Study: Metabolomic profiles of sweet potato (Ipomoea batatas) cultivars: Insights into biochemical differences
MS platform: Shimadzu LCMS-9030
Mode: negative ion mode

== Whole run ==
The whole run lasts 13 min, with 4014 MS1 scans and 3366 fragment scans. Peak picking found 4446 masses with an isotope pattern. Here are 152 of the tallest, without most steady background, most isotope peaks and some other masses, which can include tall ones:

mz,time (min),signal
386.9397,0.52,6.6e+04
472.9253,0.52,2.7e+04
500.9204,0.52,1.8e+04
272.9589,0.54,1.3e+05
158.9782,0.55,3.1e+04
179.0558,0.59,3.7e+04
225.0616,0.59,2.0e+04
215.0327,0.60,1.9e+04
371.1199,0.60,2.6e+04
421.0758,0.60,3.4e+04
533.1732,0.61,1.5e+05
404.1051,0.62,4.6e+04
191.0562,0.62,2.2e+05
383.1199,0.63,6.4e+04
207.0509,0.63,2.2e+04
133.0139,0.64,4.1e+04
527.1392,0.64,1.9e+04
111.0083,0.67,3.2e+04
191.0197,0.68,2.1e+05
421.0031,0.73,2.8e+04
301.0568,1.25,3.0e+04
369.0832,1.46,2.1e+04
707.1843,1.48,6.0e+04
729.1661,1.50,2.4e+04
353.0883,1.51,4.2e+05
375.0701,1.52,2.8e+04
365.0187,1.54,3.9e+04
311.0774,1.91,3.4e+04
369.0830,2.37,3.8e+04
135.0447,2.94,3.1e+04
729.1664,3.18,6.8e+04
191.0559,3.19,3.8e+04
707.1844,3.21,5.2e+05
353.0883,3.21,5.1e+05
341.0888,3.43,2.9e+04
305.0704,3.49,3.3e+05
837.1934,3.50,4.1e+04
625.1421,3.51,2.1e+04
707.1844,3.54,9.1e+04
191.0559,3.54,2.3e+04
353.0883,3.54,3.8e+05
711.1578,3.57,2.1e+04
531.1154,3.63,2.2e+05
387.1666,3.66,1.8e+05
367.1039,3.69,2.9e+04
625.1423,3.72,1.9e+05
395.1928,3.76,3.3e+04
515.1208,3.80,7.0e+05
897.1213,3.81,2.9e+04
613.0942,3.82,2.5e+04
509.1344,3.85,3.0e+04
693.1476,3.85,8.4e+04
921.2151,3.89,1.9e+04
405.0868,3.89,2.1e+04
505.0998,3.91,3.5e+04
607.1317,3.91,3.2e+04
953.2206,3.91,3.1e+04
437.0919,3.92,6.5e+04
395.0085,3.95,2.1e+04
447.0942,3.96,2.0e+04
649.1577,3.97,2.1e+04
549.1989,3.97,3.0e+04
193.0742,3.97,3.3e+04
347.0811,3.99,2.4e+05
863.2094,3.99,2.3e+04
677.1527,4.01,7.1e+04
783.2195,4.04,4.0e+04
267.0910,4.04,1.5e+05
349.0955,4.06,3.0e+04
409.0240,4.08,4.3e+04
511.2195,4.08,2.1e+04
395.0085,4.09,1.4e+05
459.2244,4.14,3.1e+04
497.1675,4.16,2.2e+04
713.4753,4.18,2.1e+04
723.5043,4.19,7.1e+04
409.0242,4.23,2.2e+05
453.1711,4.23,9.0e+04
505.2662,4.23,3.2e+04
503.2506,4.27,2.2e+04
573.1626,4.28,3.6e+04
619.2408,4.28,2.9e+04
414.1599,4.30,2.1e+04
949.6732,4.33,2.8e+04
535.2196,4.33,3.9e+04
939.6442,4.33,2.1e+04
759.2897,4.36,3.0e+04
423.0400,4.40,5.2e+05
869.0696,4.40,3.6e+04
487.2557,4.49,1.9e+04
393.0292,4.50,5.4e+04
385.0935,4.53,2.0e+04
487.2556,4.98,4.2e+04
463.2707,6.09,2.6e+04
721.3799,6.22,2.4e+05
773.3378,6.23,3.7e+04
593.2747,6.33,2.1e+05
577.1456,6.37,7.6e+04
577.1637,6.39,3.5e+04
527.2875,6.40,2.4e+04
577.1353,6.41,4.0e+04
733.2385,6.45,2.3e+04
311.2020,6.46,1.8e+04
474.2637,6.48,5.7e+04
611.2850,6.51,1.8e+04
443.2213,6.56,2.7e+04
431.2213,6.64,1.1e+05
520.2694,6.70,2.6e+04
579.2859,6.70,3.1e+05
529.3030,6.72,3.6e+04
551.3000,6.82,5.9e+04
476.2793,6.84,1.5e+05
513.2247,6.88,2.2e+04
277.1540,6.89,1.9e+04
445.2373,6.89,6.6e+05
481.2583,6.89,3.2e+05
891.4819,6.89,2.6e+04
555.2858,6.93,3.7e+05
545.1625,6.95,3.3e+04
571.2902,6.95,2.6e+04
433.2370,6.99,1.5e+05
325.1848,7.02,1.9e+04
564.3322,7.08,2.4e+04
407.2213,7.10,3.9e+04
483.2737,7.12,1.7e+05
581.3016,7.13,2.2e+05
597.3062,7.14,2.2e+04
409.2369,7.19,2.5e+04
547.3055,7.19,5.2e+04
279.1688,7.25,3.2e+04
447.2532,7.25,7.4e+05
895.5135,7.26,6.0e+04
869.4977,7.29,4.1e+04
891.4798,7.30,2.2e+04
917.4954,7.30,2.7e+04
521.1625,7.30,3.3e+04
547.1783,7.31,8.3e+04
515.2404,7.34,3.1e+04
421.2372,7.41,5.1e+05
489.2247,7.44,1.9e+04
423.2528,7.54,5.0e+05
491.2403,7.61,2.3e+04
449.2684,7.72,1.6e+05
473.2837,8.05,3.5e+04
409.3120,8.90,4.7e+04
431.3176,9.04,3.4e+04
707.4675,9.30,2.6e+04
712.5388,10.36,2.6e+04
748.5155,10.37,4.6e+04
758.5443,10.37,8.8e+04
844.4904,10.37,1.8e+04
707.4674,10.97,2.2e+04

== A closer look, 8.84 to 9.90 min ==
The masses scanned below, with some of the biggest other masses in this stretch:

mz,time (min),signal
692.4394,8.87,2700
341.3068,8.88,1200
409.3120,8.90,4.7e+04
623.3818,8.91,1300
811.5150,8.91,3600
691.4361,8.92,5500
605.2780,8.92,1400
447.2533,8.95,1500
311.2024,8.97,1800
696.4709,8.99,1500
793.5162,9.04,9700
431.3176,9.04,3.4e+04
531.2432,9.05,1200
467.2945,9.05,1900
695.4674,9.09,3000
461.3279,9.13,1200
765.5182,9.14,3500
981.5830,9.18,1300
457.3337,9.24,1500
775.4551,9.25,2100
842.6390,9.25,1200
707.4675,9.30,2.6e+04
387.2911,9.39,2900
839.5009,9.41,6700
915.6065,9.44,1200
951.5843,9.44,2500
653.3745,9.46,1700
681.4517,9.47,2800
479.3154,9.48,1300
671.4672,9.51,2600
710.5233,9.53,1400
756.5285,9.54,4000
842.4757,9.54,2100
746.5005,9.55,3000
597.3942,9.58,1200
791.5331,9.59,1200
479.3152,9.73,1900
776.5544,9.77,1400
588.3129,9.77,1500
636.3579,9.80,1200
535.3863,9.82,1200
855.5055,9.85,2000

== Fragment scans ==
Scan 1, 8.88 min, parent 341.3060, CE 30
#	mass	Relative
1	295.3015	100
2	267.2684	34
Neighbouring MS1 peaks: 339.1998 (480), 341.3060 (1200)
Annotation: Composition C21H41O3-; not identified further. Likely class: Fatty Acyls.
Peak formulas, by exact mass: 295.3015: C20H39O- loss of CH2O2; 267.2684: C18H35O- loss of C3H6O2

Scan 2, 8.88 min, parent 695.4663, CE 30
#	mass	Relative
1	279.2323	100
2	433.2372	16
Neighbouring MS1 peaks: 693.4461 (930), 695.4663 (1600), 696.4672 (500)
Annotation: Likely formula C39H69O8P ([M-H]-, ion C39H68O8P-). Likely class: Glycerophospholipids. A better scan would help confirm this.
Peak formulas, by exact mass: 433.2372: C21H38O7P-; 279.2323: C18H31O2-

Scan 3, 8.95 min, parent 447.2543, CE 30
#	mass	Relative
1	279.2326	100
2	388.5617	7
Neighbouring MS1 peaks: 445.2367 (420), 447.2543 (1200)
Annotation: Best ion formula, uncertain: C22H40O7P-. A better scan would help confirm this.
Peak formulas, by exact mass: 279.2326: C18H31O2-
Candidates for C22H41O7P [M-H]-, with the chance of each: CCCCCC=CCC=CCCCCCCCC(=O)OCC(O)COP(=O)(O)OC (0.30); none of these (0.70)

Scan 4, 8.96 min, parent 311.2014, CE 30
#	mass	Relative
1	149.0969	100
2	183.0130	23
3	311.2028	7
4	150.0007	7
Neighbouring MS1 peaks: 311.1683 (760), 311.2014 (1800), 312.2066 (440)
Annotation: Likely formula C21H28O2 ([M-H]-, ion C21H27O2-). Likely class: Benzene and substituted derivatives.
Peak formulas, by exact mass: 311.2028: C21H27O2- (precursor); 149.0969: C10H13O-

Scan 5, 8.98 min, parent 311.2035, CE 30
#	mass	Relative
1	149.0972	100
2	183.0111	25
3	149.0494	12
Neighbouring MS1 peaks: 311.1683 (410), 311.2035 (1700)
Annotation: Likely formula C21H28O2 ([M-H]-, ion C21H27O2-). A better scan would help confirm this.
Peak formulas, by exact mass: 149.0972: C10H13O-

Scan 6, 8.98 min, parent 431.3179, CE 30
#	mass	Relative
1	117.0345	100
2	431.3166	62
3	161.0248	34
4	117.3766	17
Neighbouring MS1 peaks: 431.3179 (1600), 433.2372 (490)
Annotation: Likely formula C27H44O4 ([M-H]-, ion C27H43O4-).
Peak formulas, by exact mass: 431.3166: C27H43O4- (precursor); 161.0248: C9H5O3-; 117.0345: C8H5O-

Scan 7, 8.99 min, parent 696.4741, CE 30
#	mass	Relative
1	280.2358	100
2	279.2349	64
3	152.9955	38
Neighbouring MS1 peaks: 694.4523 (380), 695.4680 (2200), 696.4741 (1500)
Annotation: Best ion formula, uncertain: C39H68O8P-. The selected precursor is its M+1 isotope peak.

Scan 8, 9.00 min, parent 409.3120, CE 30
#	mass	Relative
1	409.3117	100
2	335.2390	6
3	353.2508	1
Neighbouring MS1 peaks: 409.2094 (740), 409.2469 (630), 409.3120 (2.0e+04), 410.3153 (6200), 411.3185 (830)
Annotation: Likely formula C28H42O2 ([M-H]-, ion C28H41O2-).
Peak formulas, by exact mass: 409.3117: C28H41O2- (precursor); 335.2390: C24H31O- loss of C4H10O

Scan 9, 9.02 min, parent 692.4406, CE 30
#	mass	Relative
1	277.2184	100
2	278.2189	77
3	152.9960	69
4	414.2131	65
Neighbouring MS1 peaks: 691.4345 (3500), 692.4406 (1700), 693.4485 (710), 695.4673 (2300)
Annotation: Best ion formula, uncertain: C39H64O8P-. The selected precursor is its M+1 isotope peak.

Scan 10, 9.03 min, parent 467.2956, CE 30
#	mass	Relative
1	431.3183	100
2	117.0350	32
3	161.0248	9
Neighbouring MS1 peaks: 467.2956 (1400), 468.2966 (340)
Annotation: Elutes with scan 6, and together they fit one molecule, C27H44O4, as [M-H]- there and [M+Cl]- here. That would make the ion C27H44ClO4-.

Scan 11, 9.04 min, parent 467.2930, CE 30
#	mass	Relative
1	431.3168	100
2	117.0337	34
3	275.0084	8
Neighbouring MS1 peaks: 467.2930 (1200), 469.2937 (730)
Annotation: Appears at about the same time as scan 6, and the two masses fit one molecule, C27H44O4, as [M-H]- there and [M+Cl]- here. So this ion is probably C27H44ClO4-.
Peak formulas, by exact mass: 431.3168: C27H43O4- loss of HCl; 117.0337: C8H5O-

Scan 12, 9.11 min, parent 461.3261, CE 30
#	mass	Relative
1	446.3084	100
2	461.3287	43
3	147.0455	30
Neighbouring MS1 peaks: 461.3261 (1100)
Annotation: Best ion formula, uncertain: C28H45O5-. A better scan would help confirm this. Some main peaks are unassigned, so the spectrum may be mixed.

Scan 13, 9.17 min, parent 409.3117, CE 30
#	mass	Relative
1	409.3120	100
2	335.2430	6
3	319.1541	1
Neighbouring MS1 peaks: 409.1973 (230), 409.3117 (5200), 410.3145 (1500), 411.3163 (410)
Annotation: Best ion formula, uncertain: C28H41O2-. A better scan would help confirm this.

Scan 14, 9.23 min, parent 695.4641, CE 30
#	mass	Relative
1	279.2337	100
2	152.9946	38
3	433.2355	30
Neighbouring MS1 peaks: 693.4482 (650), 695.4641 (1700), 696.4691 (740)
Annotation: Likely formula C39H69O8P ([M-H]-, ion C39H68O8P-). Likely class: Glycerophospholipids. A better scan would help confirm this.
Peak formulas, by exact mass: 433.2355: C21H38O7P-; 279.2337: C18H31O2-; 152.9946: C3H6O5P-

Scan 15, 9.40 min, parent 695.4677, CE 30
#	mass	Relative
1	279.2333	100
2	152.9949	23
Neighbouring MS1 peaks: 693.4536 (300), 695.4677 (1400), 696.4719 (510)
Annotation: Likely formula C39H69O8P ([M-H]-, ion C39H68O8P-). Likely class: Glycerophospholipids.
Peak formulas, by exact mass: 279.2333: C18H31O2-; 152.9949: C3H6O5P-

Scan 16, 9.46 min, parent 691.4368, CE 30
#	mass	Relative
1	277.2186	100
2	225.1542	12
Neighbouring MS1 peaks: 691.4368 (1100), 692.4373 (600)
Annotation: Composition C39H64O8P-; not identified further. A better scan would help confirm this.

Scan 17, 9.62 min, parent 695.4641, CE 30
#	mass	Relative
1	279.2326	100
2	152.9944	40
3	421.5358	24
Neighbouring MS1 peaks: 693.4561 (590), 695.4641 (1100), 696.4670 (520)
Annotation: Likely formula C39H69O8P ([M-H]-, ion C39H68O8P-). Likely class: Glycerophospholipids.
Peak formulas, by exact mass: 279.2326: C18H31O2-

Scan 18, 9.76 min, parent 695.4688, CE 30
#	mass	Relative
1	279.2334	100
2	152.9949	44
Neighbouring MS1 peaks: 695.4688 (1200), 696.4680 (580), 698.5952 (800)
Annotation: Likely formula C39H69O8P ([M-H]-, ion C39H68O8P-). Likely class: Glycerophospholipids.
Peak formulas, by exact mass: 279.2334: C18H31O2-; 152.9949: C3H6O5P-

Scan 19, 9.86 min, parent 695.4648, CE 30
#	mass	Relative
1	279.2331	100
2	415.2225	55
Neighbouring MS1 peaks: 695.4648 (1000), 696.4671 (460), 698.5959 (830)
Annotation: Composition C39H68O8P-; not identified further. Likely class: Glycerophospholipids.
Peak formulas, by exact mass: 279.2331: C18H31O2-

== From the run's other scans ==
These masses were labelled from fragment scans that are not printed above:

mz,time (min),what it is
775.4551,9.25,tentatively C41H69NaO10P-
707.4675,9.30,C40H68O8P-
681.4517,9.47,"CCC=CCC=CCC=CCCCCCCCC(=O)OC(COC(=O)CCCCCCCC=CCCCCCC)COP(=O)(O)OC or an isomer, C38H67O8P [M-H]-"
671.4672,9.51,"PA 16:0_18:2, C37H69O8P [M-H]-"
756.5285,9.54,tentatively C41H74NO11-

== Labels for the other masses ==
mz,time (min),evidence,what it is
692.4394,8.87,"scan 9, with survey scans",probably an isotope peak of 691.4361
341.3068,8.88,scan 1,C21H41O3-
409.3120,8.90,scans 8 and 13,probably C28H42O2 [M-H]-
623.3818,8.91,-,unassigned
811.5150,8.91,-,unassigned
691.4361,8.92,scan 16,probably C39H64O8P-
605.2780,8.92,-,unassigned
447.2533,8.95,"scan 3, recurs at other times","tentatively C22H40O7P- (perhaps background, or a peak's tail)"
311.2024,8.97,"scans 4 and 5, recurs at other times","probably C21H28O2 [M-H]- (perhaps background, or a peak's tail)"
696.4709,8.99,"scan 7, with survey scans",probably an isotope peak of 695.4674
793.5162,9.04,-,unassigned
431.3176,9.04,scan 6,probably C27H44O4 [M-H]-
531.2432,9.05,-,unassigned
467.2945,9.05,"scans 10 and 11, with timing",probably [M+Cl]- of the molecule that gives 431.3176 (C27H44O4)
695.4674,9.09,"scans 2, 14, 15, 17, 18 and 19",probably C39H69O8P [M-H]-
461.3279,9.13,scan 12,tentatively C28H45O5- (the spectrum may be mixed)
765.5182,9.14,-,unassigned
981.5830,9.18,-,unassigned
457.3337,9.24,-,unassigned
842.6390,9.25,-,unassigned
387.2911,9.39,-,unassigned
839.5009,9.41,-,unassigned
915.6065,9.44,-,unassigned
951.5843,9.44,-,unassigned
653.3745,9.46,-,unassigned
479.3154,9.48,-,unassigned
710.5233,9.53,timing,probably [M-H]- of the molecule that gives 756.5285 (tentatively C40H73NO9)
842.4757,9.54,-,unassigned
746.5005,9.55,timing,probably [M+Cl]- of the molecule that gives 756.5285 (tentatively C40H73NO9)
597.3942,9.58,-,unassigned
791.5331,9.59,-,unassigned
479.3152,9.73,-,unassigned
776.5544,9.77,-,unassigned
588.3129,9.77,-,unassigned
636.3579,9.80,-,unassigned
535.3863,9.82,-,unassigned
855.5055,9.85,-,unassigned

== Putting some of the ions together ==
- At 9.04 min, 2 masses probably come from one molecule, C27H44O4: 431.3176 [M-H]- and 467.2945 [M+Cl]-.
- At 9.54 min, 3 masses probably come from one molecule, C40H73NO9: 756.5285 [M+HCOO]-, 710.5233 [M-H]- and 746.5005 [M+Cl]-.